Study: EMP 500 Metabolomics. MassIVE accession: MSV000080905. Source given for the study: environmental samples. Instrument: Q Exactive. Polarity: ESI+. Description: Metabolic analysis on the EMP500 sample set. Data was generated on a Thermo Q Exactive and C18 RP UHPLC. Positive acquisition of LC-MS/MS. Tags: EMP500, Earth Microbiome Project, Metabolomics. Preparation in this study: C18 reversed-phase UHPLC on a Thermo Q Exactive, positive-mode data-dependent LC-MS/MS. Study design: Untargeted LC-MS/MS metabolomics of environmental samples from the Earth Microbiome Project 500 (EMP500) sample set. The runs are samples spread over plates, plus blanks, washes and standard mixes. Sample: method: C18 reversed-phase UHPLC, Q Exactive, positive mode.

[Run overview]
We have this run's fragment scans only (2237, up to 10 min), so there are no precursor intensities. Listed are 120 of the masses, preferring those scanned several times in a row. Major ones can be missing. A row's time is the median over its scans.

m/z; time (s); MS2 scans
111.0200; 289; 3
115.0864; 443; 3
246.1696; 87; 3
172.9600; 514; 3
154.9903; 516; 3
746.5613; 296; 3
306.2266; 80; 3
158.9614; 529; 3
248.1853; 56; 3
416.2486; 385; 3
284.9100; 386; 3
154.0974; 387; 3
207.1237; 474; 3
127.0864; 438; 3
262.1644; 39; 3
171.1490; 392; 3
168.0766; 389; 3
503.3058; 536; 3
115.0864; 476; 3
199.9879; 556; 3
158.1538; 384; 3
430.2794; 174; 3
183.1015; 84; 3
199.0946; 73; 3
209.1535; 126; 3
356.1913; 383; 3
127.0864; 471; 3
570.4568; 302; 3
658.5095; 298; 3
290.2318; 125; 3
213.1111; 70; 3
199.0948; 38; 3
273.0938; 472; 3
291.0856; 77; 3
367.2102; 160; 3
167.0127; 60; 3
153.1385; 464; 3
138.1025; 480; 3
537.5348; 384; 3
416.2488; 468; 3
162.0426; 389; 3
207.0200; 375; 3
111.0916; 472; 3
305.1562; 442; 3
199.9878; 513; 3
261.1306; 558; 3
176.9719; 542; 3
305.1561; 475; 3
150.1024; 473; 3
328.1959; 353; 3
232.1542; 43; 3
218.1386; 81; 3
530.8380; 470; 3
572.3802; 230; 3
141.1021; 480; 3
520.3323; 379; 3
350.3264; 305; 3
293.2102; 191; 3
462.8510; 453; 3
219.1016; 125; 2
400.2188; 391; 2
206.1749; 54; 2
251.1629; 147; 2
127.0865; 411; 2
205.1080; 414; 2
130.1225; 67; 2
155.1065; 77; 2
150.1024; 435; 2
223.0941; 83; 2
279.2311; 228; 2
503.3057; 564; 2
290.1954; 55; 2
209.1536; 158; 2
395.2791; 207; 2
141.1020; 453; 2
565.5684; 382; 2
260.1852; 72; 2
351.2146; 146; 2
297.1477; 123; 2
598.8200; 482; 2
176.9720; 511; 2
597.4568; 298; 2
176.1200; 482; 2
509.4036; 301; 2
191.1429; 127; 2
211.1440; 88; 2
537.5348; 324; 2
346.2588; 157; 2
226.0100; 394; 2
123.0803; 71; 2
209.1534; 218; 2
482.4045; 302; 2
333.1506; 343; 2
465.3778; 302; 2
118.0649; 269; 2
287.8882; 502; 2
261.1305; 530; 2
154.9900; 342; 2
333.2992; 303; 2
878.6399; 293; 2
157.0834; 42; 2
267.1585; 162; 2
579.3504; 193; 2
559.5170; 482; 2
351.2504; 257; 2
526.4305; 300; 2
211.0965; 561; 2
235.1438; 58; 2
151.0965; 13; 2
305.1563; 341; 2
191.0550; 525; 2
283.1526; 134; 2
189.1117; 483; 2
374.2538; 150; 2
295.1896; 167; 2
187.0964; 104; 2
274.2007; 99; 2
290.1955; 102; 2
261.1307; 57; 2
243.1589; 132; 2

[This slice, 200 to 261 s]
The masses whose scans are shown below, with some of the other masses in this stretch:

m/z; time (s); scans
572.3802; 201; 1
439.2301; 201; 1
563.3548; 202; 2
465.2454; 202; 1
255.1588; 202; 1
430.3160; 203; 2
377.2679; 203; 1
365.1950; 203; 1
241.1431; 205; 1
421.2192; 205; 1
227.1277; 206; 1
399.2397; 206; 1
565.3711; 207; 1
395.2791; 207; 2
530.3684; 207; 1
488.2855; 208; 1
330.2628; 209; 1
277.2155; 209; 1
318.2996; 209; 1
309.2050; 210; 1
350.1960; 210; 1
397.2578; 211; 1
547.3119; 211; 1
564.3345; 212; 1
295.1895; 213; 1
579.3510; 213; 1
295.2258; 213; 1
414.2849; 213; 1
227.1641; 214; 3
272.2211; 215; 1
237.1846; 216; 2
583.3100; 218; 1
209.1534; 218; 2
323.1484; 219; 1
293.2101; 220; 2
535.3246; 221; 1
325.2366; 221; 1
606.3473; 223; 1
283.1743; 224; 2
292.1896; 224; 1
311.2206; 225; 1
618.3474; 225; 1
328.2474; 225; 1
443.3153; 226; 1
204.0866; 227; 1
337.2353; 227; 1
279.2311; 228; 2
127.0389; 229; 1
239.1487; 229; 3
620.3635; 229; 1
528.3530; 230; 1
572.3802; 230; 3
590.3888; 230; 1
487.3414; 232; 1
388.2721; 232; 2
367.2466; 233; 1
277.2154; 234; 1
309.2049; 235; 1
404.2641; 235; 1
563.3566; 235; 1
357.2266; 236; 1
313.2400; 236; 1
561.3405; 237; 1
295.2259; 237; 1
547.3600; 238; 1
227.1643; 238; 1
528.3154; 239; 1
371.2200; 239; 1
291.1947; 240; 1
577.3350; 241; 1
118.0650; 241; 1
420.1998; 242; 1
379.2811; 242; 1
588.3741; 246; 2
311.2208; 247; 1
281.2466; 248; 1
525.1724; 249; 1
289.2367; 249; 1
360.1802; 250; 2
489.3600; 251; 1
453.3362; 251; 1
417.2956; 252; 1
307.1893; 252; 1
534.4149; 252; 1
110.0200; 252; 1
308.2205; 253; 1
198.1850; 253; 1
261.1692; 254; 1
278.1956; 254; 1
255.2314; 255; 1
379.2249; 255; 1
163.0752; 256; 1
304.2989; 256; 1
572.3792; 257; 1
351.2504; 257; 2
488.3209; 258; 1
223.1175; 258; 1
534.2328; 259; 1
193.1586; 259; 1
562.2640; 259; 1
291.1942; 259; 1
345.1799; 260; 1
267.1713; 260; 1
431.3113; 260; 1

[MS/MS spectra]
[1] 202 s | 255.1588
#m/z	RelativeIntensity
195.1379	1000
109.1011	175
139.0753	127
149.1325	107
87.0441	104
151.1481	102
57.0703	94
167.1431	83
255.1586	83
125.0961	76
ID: Composition C14H23O4+; not identified further.
Peaks: m/z 255.1586 C14H23O4+ (precursor); m/z 195.1379 C12H19O2+ loss of C2H4O2; m/z 167.1431 C11H19O+ loss of C3H4O3; m/z 151.1481 C11H19+ loss of C3H4O4; m/z 149.1325 C11H17+ loss of C3H6O4; m/z 139.0753 C8H11O2+ loss of C6H12O2; m/z 125.0961 C8H13O+ loss of C6H10O3; m/z 109.1011 C8H13+ loss of C6H10O4; m/z 87.0441 C4H7O2+ loss of C10H16O2; m/z 57.0703 C4H9+ loss of C10H14O4

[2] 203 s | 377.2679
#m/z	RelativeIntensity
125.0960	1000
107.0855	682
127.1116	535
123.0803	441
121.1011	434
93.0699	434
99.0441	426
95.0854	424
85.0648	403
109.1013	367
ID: Formula only (level 4): ion C23H37O4+; adduct uncertain.
Peaks: m/z 127.1116 C8H15O+; m/z 125.0960 C8H13O+; m/z 123.0803 C8H11O+; m/z 121.1011 C9H13+; m/z 109.1013 C8H13+; m/z 107.0855 C8H11+; m/z 99.0441 C5H7O2+; m/z 95.0854 C7H11+; m/z 93.0699 C7H9+; m/z 85.0648 C5H9O+

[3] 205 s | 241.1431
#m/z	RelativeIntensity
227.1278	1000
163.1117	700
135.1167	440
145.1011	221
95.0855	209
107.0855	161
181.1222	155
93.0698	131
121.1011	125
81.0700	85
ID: Composition C13H21O4+; not identified further.
Peaks: m/z 227.1278 C12H19O4+ loss of CH2; m/z 181.1222 C11H17O2+ loss of C2H4O2; m/z 163.1117 C11H15O+ loss of C2H6O3; m/z 145.1011 C11H13+; m/z 135.1167 C10H15+ loss of C3H6O4; m/z 121.1011 C9H13+ loss of C4H8O4; m/z 107.0855 C8H11+ loss of C5H10O4; m/z 95.0855 C7H11+ loss of C6H10O4; m/z 93.0698 C7H9+ loss of C6H12O4; m/z 81.0700 C6H9+ loss of C7H12O4

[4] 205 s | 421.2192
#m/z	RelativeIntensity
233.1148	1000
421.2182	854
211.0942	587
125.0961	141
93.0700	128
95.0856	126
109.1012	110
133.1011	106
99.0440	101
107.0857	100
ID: C21H34NaO7+; most likely C21H34O7 as [M+Na]+. No structure assigned.
Peaks: m/z 421.2182 C21H34NaO7+ (precursor); m/z 233.1148 C12H18NaO3+ loss of C9H16O4; m/z 211.0942 C9H16NaO4+; m/z 133.1011 C10H13+; m/z 125.0961 C8H13O+; m/z 109.1012 C8H13+; m/z 107.0857 C8H11+; m/z 99.0440 C5H7O2+; m/z 95.0856 C7H11+; m/z 93.0700 C7H9+

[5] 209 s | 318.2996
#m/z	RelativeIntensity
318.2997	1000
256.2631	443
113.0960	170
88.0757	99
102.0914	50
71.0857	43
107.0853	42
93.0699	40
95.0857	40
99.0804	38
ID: Ion formula probably C18H40NO3+.
Peaks: m/z 318.2997 C18H40NO3+ (precursor); m/z 256.2631 C16H34NO+ loss of C2H6O2; m/z 113.0960 C7H13O+; m/z 107.0853 C8H11+; m/z 99.0804 C6H11O+; m/z 95.0857 C7H11+; m/z 93.0699 C7H9+; m/z 71.0857 C5H11+

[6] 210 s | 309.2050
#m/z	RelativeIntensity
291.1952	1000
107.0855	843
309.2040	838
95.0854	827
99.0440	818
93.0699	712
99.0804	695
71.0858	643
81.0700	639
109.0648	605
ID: Composition C18H29O4+; not identified further.
Peaks: m/z 309.2040 C18H29O4+ (precursor); m/z 291.1952 C18H27O3+ loss of H2O; m/z 109.0648 C7H9O+; m/z 107.0855 C8H11+; m/z 99.0804 C6H11O+; m/z 99.0440 C5H7O2+; m/z 95.0854 C7H11+; m/z 93.0699 C7H9+; m/z 81.0700 C6H9+; m/z 71.0858 C5H11+

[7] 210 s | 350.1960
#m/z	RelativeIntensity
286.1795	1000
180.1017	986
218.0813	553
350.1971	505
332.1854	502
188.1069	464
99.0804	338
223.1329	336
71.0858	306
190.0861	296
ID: C19H28NO5+; most likely C19H27NO5 as [M+H]+. No structure assigned.
Peaks: m/z 350.1971 C19H28NO5+ (precursor); m/z 332.1854 C19H26NO4+ loss of H2O; m/z 286.1795 C18H24NO2+ loss of CH2O2 + H2O; m/z 223.1329 C13H19O3+ loss of C6H9NO2; m/z 218.0813 C12H12NO3+ loss of C7H16O2; m/z 190.0861 C11H12NO2+ loss of C8H16O3; m/z 188.1069 C12H14NO+ loss of C7H14O4; m/z 180.1017 C10H14NO2+ loss of C9H14O3; m/z 99.0804 C6H11O+; m/z 71.0858 C5H11+

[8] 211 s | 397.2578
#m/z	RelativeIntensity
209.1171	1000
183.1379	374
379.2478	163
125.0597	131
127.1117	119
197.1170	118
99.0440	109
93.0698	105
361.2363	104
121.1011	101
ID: Composition C22H37O6+; not identified further.
Peaks: m/z 379.2478 C22H35O5+ loss of H2O; m/z 361.2363 C22H33O4+ loss of 2 H2O; m/z 209.1171 C12H17O3+ loss of C10H20O3; m/z 197.1170 C11H17O3+; m/z 183.1379 C11H19O2+; m/z 127.1117 C8H15O+; m/z 125.0597 C7H9O2+; m/z 121.1011 C9H13+; m/z 99.0440 C5H7O2+; m/z 93.0698 C7H9+

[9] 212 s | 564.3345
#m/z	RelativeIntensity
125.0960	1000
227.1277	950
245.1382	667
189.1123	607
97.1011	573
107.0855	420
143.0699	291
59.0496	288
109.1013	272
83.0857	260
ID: C27H50NO11+; most likely C27H46O11 as [M+NH4]+. No structure assigned.
Peaks: m/z 245.1382 C12H21O5+; m/z 227.1277 C12H19O4+; m/z 189.1123 C9H17O4+; m/z 143.0699 C7H11O3+; m/z 125.0960 C8H13O+; m/z 109.1013 C8H13+; m/z 107.0855 C8H11+; m/z 97.1011 C7H13+; m/z 83.0857 C6H11+; m/z 59.0496 C3H7O+

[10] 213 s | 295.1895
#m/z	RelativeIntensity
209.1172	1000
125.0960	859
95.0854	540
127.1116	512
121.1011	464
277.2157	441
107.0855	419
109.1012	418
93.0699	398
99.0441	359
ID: Precursor ion composition C17H27O4+; no structure assigned.
Peaks: m/z 209.1172 C12H17O3+ loss of C5H10O; m/z 127.1116 C8H15O+ loss of C9H12O3; m/z 125.0960 C8H13O+ loss of C9H14O3; m/z 121.1011 C9H13+ loss of C8H14O4; m/z 109.1012 C8H13+ loss of C9H14O4; m/z 107.0855 C8H11+ loss of C9H16O4; m/z 99.0441 C5H7O2+ loss of C12H20O2; m/z 95.0854 C7H11+; m/z 93.0699 C7H9+

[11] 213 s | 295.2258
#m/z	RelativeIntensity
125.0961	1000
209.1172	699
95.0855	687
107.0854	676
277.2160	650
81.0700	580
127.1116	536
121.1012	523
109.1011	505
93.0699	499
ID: Composition C18H31O3+; not identified further.
Peaks: m/z 277.2160 C18H29O2+ loss of H2O; m/z 209.1172 C12H17O3+ loss of C6H14; m/z 127.1116 C8H15O+ loss of C10H16O2; m/z 125.0961 C8H13O+ loss of C10H18O2; m/z 121.1012 C9H13+ loss of C9H18O3; m/z 109.1011 C8H13+ loss of C10H18O3; m/z 107.0854 C8H11+ loss of C10H20O3; m/z 95.0855 C7H11+; m/z 93.0699 C7H9+; m/z 81.0700 C6H9+

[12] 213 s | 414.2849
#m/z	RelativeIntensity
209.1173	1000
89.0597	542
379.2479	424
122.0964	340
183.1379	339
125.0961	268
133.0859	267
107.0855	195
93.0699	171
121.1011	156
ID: Composition C22H40NO6+; not identified further.
Peaks: m/z 379.2479 C22H35O5+ loss of H2O + NH3; m/z 209.1173 C12H17O3+; m/z 183.1379 C11H19O2+; m/z 125.0961 C8H13O+; m/z 121.1011 C9H13+; m/z 107.0855 C8H11+; m/z 93.0699 C7H9+

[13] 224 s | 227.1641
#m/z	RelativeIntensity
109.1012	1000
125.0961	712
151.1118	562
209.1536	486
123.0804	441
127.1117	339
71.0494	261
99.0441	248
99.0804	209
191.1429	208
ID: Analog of 7-methylidene-10-oxo-4-propan-2-ylundec-5-enoic acid (C=C(C=CC(CCC(=O)O)C(C)C)CCC(C)=O); mass difference -26.0157, -C2H2. That gives C13H22O3 ([M+H]+). The formula is firmer than the structure.
Peaks: m/z 209.1536 C13H21O2+ loss of H2O; m/z 191.1429 C13H19O+ loss of 2 H2O; m/z 151.1118 C10H15O+ loss of C3H8O2; m/z 127.1117 C8H15O+ loss of C5H8O2; m/z 123.0804 C8H11O+ loss of C5H12O2; m/z 109.1012 C8H13+ loss of C5H10O3; m/z 99.0441 C5H7O2+ loss of C8H16O; m/z 71.0494 C4H7O+ loss of C9H16O2

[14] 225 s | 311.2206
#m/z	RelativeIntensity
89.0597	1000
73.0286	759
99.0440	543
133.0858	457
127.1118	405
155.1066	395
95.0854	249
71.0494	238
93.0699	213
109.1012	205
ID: Ion formula probably C18H31O4+.
Peaks: m/z 155.1066 C9H15O2+ loss of C9H16O2; m/z 127.1118 C8H15O+ loss of C10H16O3; m/z 109.1012 C8H13+; m/z 99.0440 C5H7O2+; m/z 95.0854 C7H11+; m/z 93.0699 C7H9+; m/z 73.0286 C3H5O2+; m/z 71.0494 C4H7O+

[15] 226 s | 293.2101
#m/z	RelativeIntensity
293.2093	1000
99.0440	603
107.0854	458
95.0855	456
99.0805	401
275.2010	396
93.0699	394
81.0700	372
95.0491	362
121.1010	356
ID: Composition C18H29O3+; not identified further.
Peaks: m/z 293.2093 C18H29O3+ (precursor); m/z 275.2010 C18H27O2+ loss of H2O; m/z 121.1010 C9H13+ loss of C9H16O3; m/z 107.0854 C8H11+ loss of C10H18O3; m/z 99.0805 C6H11O+ loss of C12H18O2; m/z 99.0440 C5H7O2+ loss of C13H22O; m/z 95.0855 C7H11+ loss of C11H18O3; m/z 95.0491 C6H7O+ loss of C12H22O2; m/z 93.0699 C7H9+; m/z 81.0700 C6H9+

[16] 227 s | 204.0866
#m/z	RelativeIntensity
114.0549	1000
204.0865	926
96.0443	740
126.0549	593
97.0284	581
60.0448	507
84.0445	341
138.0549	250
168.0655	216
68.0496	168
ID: Composition C8H14NO5+; not identified further. Class: Organooxygen compounds.
Peaks: m/z 204.0865 C8H14NO5+ (precursor); m/z 168.0655 C8H10NO3+ loss of 2 H2O; m/z 138.0549 C7H8NO2+; m/z 126.0549 C6H8NO2+ loss of C2H6O3; m/z 114.0549 C5H8NO2+ loss of C3H6O3; m/z 97.0284 C5H5O2+ loss of C3H9NO3; m/z 96.0443 C5H6NO+ loss of C3H8O4; m/z 84.0445 C4H6NO+ loss of C4H8O4; m/z 68.0496 C4H6N+ loss of C4H8O5; m/z 60.0448 C2H6NO+ loss of C6H8O4

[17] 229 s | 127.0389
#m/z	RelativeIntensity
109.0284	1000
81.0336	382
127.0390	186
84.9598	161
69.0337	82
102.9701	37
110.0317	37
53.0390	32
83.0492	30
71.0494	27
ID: Composition C6H7O3+; not identified further.
Peaks: m/z 127.0390 C6H7O3+ (precursor); m/z 109.0284 C6H5O2+ loss of H2O; m/z 81.0336 C5H5O+ loss of CH2O2; m/z 69.0337 C4H5O+ loss of C2H2O2

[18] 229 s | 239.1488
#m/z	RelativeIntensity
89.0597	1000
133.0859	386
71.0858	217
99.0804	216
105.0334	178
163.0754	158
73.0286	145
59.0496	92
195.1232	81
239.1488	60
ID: Composition C10H23O6+; not identified further. Possibly formed in the source.
Peaks: m/z 239.1488 C10H23O6+ (precursor); m/z 195.1232 C8H19O5+ loss of C2H4O; m/z 133.0859 C6H13O3+ loss of C4H10O3; m/z 105.0334 C7H5O+; m/z 99.0804 C6H11O+; m/z 89.0597 C4H9O2+ loss of C6H14O4; m/z 73.0286 C3H5O2+; m/z 71.0858 C5H11+ loss of C5H12O6; m/z 59.0496 C3H7O+ loss of C7H16O5

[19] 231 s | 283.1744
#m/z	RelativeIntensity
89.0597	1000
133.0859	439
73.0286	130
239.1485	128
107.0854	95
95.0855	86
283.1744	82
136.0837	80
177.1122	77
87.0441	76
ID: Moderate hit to Hexaethylene glycol, OCCOCCOCCOCCOCCOCCO; C12H26O7 as [M+H]+. The formula is firmer than the structure.
Peaks: m/z 283.1744 C12H27O7+ (precursor); m/z 239.1485 C10H23O6+ loss of C2H4O; m/z 177.1122 C8H17O4+ loss of C4H10O3; m/z 133.0859 C6H13O3+ loss of C6H14O4; m/z 89.0597 C4H9O2+ loss of C8H18O5; m/z 87.0441 C4H7O2+

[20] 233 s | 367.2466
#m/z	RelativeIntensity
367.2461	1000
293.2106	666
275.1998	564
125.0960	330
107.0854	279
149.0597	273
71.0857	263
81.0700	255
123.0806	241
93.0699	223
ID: Composition C21H35O5+; not identified further.
Peaks: m/z 367.2461 C21H35O5+ (precursor); m/z 293.2106 C18H29O3+ loss of C3H6O2; m/z 275.1998 C18H27O2+ loss of C3H8O3; m/z 149.0597 C9H9O2+; m/z 125.0960 C8H13O+; m/z 123.0806 C8H11O+; m/z 107.0854 C8H11+; m/z 93.0699 C7H9+; m/z 81.0700 C6H9+; m/z 71.0857 C5H11+

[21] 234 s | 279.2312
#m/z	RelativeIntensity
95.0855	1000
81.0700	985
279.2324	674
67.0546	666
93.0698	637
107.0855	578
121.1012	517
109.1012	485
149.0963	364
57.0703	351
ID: Composition C18H31O2+; not identified further. Class: Fatty Acyls.
Peaks: m/z 279.2324 C18H31O2+ (precursor); m/z 149.0963 C10H13O+ loss of C8H18O; m/z 121.1012 C9H13+ loss of C9H18O2; m/z 109.1012 C8H13+ loss of C10H18O2; m/z 107.0855 C8H11+ loss of C10H20O2; m/z 95.0855 C7H11+ loss of C11H20O2; m/z 93.0698 C7H9+ loss of C11H22O2; m/z 81.0700 C6H9+ loss of C12H22O2; m/z 67.0546 C5H7+; m/z 57.0703 C4H9+

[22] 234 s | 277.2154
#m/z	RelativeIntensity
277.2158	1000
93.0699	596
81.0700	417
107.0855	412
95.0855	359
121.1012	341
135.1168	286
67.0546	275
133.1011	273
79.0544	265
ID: Composition C18H29O2+; not identified further.
Peaks: m/z 277.2158 C18H29O2+ (precursor); m/z 135.1168 C10H15+ loss of C8H14O2; m/z 133.1011 C10H13+ loss of C8H16O2; m/z 121.1012 C9H13+ loss of C9H16O2; m/z 107.0855 C8H11+ loss of C10H18O2; m/z 95.0855 C7H11+ loss of C11H18O2; m/z 93.0699 C7H9+ loss of C11H20O2; m/z 81.0700 C6H9+ loss of C12H20O2; m/z 79.0544 C6H7+ loss of C12H22O2; m/z 67.0546 C5H7+

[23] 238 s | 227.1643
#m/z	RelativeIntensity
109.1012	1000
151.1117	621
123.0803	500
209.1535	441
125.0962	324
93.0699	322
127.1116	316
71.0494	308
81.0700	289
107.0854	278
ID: Composition C13H23O3+; not identified further.
Peaks: m/z 209.1535 C13H21O2+ loss of H2O; m/z 151.1117 C10H15O+ loss of C3H8O2; m/z 127.1116 C8H15O+ loss of C5H8O2; m/z 125.0962 C8H13O+ loss of C5H10O2; m/z 123.0803 C8H11O+ loss of C5H12O2; m/z 109.1012 C8H13+ loss of C5H10O3; m/z 107.0854 C8H11+ loss of C5H12O3; m/z 93.0699 C7H9+ loss of C6H14O3; m/z 81.0700 C6H9+ loss of C7H14O3; m/z 71.0494 C4H7O+ loss of C9H16O2

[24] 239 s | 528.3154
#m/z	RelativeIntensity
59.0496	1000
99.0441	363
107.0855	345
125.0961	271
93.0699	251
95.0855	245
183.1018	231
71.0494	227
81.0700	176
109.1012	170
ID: C27H46NO9+; most likely C27H42O9 as [M+NH4]+. No structure assigned. A better scan would help confirm this.
Peaks: m/z 183.1018 C10H15O3+; m/z 125.0961 C8H13O+; m/z 109.1012 C8H13+; m/z 107.0855 C8H11+; m/z 99.0441 C5H7O2+; m/z 95.0855 C7H11+; m/z 93.0699 C7H9+; m/z 81.0700 C6H9+; m/z 71.0494 C4H7O+; m/z 59.0496 C3H7O+

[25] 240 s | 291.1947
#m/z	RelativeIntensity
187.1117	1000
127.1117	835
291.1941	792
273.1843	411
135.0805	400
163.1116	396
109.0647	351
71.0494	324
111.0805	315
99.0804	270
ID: Composition C18H27O3+; not identified further.
Peaks: m/z 291.1941 C18H27O3+ (precursor); m/z 273.1843 C18H25O2+ loss of H2O; m/z 187.1117 C13H15O+ loss of C5H12O2; m/z 163.1116 C11H15O+ loss of C7H12O2; m/z 135.0805 C9H11O+ loss of C9H16O2; m/z 127.1117 C8H15O+ loss of C10H12O2; m/z 111.0805 C7H11O+ loss of C11H16O2; m/z 109.0647 C7H9O+ loss of C11H18O2; m/z 99.0804 C6H11O+ loss of C12H16O2; m/z 71.0494 C4H7O+

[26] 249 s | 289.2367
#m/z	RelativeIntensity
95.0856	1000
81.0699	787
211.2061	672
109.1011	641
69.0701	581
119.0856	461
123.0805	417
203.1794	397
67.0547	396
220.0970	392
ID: C16H33O4+; most likely C16H32O4 as [M+H]+. No structure assigned.
Peaks: m/z 211.2061 C14H27O+ loss of C2H6O3; m/z 203.1794 C15H23+; m/z 123.0805 C8H11O+; m/z 119.0856 C9H11+; m/z 109.1011 C8H13+; m/z 95.0856 C7H11+; m/z 81.0699 C6H9+; m/z 69.0701 C5H9+; m/z 67.0547 C5H7+

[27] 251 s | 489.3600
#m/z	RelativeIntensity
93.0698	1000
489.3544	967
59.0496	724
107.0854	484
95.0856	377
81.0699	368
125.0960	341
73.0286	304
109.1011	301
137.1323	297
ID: Composition C30H49O5+; not identified further.
Peaks: m/z 489.3544 C30H49O5+ (precursor); m/z 137.1323 C10H17+; m/z 125.0960 C8H13O+; m/z 109.1011 C8H13+; m/z 107.0854 C8H11+; m/z 95.0856 C7H11+; m/z 93.0698 C7H9+; m/z 81.0699 C6H9+; m/z 73.0286 C3H5O2+; m/z 59.0496 C3H7O+

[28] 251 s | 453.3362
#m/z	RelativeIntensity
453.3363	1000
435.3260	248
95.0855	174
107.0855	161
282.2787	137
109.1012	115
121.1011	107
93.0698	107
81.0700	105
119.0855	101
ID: Composition C30H45O3+; not identified further.
Peaks: m/z 453.3363 C30H45O3+ (precursor); m/z 435.3260 C30H43O2+ loss of H2O; m/z 121.1011 C9H13+; m/z 119.0855 C9H11+; m/z 109.1012 C8H13+; m/z 107.0855 C8H11+; m/z 95.0855 C7H11+; m/z 93.0698 C7H9+; m/z 81.0700 C6H9+

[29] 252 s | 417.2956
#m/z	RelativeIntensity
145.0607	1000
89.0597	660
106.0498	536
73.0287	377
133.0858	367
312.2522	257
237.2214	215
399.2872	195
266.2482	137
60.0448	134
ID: C21H41N2O6+; most likely C21H40N2O6 as [M+H]+. No structure assigned.
Peaks: m/z 399.2872 C21H39N2O5+ loss of H2O; m/z 312.2522 C18H34NO3+ loss of C3H7NO3; m/z 266.2482 C17H32NO+ loss of C4H9NO5; m/z 237.2214 C16H29O+ loss of C5H12N2O5; m/z 145.0607 C5H9N2O3+; m/z 106.0498 C3H8NO3+; m/z 73.0287 C3H5O2+; m/z 60.0448 C2H6NO+

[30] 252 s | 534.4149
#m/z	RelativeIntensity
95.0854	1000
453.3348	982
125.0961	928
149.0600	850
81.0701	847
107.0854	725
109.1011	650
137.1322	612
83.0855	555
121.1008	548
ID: C32H56NO5+; most likely C32H52O5 as [M+NH4]+. No structure assigned.
Peaks: m/z 453.3348 C30H45O3+; m/z 149.0600 C9H9O2+; m/z 137.1322 C10H17+; m/z 125.0961 C8H13O+; m/z 121.1008 C9H13+; m/z 109.1011 C8H13+; m/z 107.0854 C8H11+; m/z 95.0854 C7H11+; m/z 83.0855 C6H11+; m/z 81.0701 C6H9+

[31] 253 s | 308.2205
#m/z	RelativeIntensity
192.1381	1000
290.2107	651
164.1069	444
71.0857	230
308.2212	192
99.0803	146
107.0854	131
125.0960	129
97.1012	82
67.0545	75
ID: Composition C18H30NO3+; not identified further.
Peaks: m/z 308.2212 C18H30NO3+ (precursor); m/z 290.2107 C18H28NO2+ loss of H2O; m/z 192.1381 C12H18NO+ loss of C6H12O2; m/z 164.1069 C10H14NO+ loss of C8H16O2; m/z 125.0960 C8H13O+ loss of C10H17NO2; m/z 107.0854 C8H11+; m/z 99.0803 C6H11O+; m/z 97.1012 C7H13+; m/z 71.0857 C5H11+; m/z 67.0545 C5H7+

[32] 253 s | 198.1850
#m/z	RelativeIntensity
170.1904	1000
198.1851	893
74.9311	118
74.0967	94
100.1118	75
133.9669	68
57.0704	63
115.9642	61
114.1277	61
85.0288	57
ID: Composition C12H24NO+; not identified further.
Peaks: m/z 198.1851 C12H24NO+ (precursor); m/z 170.1904 C11H24N+ loss of CO; m/z 114.1277 C7H16N+ loss of C5H8O; m/z 100.1118 C6H14N+ loss of C6H10O; m/z 74.0967 C4H12N+ loss of C8H12O; m/z 57.0704 C4H9+ loss of C8H15NO

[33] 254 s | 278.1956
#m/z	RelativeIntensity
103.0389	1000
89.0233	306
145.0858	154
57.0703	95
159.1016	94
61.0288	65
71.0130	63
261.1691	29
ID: C13H28NO5+; most likely C13H24O5 as [M+NH4]+. No structure assigned.
Peaks: m/z 159.1016 C8H15O3+ loss of C5H13NO2; m/z 145.0858 C7H13O3+ loss of C6H15NO2; m/z 103.0389 C4H7O3+ loss of C9H21NO2; m/z 89.0233 C3H5O3+ loss of C10H23NO2; m/z 71.0130 C3H3O2+; m/z 61.0288 C2H5O2+; m/z 57.0703 C4H9+

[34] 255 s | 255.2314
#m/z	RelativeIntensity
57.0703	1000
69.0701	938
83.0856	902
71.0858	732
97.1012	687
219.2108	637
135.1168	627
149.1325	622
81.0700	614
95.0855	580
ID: Composition C16H31O2+; not identified further.
Peaks: m/z 219.2108 C16H27+ loss of 2 H2O; m/z 135.1168 C10H15+; m/z 97.1012 C7H13+ loss of C9H18O2; m/z 95.0855 C7H11+ loss of C9H20O2; m/z 83.0856 C6H11+ loss of C10H20O2; m/z 81.0700 C6H9+ loss of C10H22O2; m/z 71.0858 C5H11+ loss of C11H20O2; m/z 69.0701 C5H9+ loss of C11H22O2; m/z 57.0703 C4H9+ loss of C12H22O2

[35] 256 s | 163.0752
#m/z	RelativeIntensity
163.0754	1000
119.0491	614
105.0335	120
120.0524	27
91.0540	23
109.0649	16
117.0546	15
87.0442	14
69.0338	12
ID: Composition C10H11O2+; not identified further. Possibly formed in the source.
Peaks: m/z 163.0754 C10H11O2+ (precursor); m/z 119.0491 C8H7O+ loss of C2H4O; m/z 105.0335 C7H5O+ loss of C3H6O

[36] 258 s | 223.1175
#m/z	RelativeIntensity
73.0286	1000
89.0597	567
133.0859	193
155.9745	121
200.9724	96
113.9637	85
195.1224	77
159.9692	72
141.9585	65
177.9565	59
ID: C9H19O6+; most likely C9H18O6 as [M+H]+. No structure assigned. Class: Carboxylic acids and derivatives.
Peaks: m/z 195.1224 C8H19O5+ loss of CO; m/z 133.0859 C6H13O3+ loss of C3H6O3; m/z 89.0597 C4H9O2+ loss of C5H10O4; m/z 73.0286 C3H5O2+ loss of C6H14O4
Possible structures for C9H18O6 [M+H]+ (probability): 2-[2-[2-(2-hydroxyethoxy)ethoxy]ethoxy]ethyl formate, O=COCCOCCOCCOCCO 62%; other 38%

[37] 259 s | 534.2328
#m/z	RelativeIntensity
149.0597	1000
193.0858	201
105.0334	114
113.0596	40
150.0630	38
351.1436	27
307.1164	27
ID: C27H36NO10+; most likely C27H32O10 as [M+NH4]+. No structure assigned.
Peaks: m/z 193.0858 C11H13O3+; m/z 149.0597 C9H9O2+; m/z 105.0334 C7H5O+
Possible structures for C27H32O10 [M+NH4]+ (probability): O=C(CCCC(=O)OCCOCCOC(=O)c1ccccc1)OCCOCCOC(=O)c1ccccc1 (in silico) 20%; other 80%

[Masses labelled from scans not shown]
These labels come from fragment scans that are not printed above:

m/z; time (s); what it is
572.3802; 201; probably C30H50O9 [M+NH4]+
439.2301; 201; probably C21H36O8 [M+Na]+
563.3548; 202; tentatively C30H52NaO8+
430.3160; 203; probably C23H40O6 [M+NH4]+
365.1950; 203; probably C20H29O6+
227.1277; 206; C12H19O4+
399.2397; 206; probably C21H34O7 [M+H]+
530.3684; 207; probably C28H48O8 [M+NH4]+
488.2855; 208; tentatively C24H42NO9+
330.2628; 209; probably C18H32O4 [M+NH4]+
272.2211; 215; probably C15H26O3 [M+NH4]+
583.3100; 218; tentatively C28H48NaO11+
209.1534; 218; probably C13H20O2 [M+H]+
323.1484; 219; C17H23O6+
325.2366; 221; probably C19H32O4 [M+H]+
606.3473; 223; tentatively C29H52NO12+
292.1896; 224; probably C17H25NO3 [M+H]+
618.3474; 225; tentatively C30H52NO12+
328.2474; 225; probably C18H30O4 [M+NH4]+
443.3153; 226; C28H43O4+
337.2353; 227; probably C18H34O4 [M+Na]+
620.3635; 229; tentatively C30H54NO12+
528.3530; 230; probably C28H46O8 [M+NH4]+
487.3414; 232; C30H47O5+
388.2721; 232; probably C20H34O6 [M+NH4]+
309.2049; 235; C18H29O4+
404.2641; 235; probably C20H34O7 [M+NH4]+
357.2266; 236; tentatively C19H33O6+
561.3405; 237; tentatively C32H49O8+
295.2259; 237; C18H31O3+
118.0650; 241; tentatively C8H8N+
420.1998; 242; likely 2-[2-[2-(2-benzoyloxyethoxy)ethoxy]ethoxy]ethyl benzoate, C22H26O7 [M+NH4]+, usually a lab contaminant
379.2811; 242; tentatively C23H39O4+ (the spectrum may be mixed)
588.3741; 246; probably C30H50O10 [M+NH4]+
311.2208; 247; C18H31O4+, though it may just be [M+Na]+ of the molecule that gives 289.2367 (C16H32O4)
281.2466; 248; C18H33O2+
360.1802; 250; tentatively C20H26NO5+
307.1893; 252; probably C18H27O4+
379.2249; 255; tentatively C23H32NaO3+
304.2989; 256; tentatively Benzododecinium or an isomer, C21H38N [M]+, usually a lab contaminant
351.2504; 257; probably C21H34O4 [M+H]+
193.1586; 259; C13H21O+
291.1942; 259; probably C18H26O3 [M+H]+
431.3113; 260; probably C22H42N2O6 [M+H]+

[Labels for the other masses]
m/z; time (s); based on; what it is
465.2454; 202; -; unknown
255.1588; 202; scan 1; C14H23O4+
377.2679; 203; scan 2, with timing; probably [M+H-2H2O]+ of the molecule that gives 430.3160 (C23H40O6)
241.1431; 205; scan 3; C13H21O4+
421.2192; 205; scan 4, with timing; probably [M+Na]+ of the molecule that gives 399.2397 (C21H34O7)
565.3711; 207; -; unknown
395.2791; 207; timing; probably [M+H-H2O]+ of the molecule that gives 430.3160 (C23H40O6)
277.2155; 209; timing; probably [M+H-2H2O]+ of the molecule that gives 330.2628 (C18H32O4)
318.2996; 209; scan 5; tentatively C18H40NO3+
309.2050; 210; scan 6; C18H29O4+
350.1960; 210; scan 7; probably C19H27NO5 [M+H]+
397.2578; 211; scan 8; C22H37O6+
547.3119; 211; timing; probably [M+H]+ of the molecule that gives 564.3345 (C27H46O11)
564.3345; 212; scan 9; probably C27H46O11 [M+NH4]+
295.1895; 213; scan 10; C17H27O4+
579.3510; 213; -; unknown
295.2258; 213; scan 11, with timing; probably [M+H-H2O]+ of the molecule that gives 330.2628 (C18H32O4)
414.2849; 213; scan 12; C22H40NO6+
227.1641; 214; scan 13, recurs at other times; probably C13H22O3 [M+H]+ (perhaps background, or a peak's tail)
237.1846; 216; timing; probably [M+H-H2O]+ of the molecule that gives 272.2211 (C15H26O3)
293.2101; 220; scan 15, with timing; probably [M+H-H2O]+ of the molecule that gives 328.2474 (C18H30O4)
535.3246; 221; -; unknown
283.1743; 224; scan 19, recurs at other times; tentatively Hexaethylene glycol or an isomer, C12H26O7 [M+H]+, usually a lab contaminant (perhaps background, or a peak's tail)
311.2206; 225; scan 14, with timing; probably [M+H]+ of the molecule that gives 328.2474 (C18H30O4)
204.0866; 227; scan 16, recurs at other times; C8H14NO5+ (perhaps background, or a peak's tail)
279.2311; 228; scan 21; C18H31O2+
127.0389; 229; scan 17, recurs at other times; C6H7O3+ (perhaps background, or a peak's tail)
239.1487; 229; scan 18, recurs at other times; C10H23O6+ (perhaps background, or a peak's tail)
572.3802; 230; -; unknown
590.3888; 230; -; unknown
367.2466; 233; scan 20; C21H35O5+
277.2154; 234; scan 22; C18H29O2+
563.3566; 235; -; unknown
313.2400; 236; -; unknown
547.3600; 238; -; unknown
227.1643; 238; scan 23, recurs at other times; C13H23O3+ (perhaps background, or a peak's tail)
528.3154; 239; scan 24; probably C27H42O9 [M+NH4]+
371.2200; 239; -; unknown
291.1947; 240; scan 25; C18H27O3+
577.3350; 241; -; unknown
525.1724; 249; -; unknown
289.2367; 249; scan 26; probably C16H32O4 [M+H]+
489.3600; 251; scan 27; C30H49O5+
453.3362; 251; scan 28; C30H45O3+
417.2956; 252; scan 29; probably C21H40N2O6 [M+H]+
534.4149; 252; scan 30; probably C32H52O5 [M+NH4]+
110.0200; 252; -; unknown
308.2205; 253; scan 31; C18H30NO3+
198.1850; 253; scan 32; C12H24NO+
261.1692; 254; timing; probably [M+H]+ of the molecule that gives 278.1956 (C13H24O5)
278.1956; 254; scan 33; probably C13H24O5 [M+NH4]+
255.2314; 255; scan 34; C16H31O2+
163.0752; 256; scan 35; C10H11O2+
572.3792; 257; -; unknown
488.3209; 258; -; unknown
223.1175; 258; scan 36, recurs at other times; probably C9H18O6 [M+H]+ (perhaps background, or a peak's tail)
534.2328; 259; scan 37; probably C27H32O10 [M+NH4]+
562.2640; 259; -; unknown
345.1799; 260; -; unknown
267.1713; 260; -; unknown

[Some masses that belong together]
- At 203 s, 3 masses probably come from one molecule, C23H40O6: 430.3160 [M+NH4]+, 395.2791 [M+H-H2O]+ and 377.2679 [M+H-2H2O]+.
- At 206 s, 2 masses probably come from one molecule, C21H34O7: 399.2397 [M+H]+ and 421.2192 [M+Na]+.
- At 209 s, 3 masses probably come from one molecule, C18H32O4: 330.2628 [M+NH4]+, 295.2258 [M+H-H2O]+ and 277.2155 [M+H-2H2O]+.
- At 212 s, 2 masses probably come from one molecule, C27H46O11: 564.3345 [M+NH4]+ and 547.3119 [M+H]+.
- At 215 s, 2 masses probably come from one molecule, C15H26O3: 272.2211 [M+NH4]+ and 237.1846 [M+H-H2O]+.
- At 225 s, 3 masses probably come from one molecule, C18H30O4: 328.2474 [M+NH4]+, 311.2206 [M+H]+ and 293.2101 [M+H-H2O]+.
- At 254 s, 2 masses probably come from one molecule, C13H24O5: 278.1956 [M+NH4]+ and 261.1692 [M+H]+.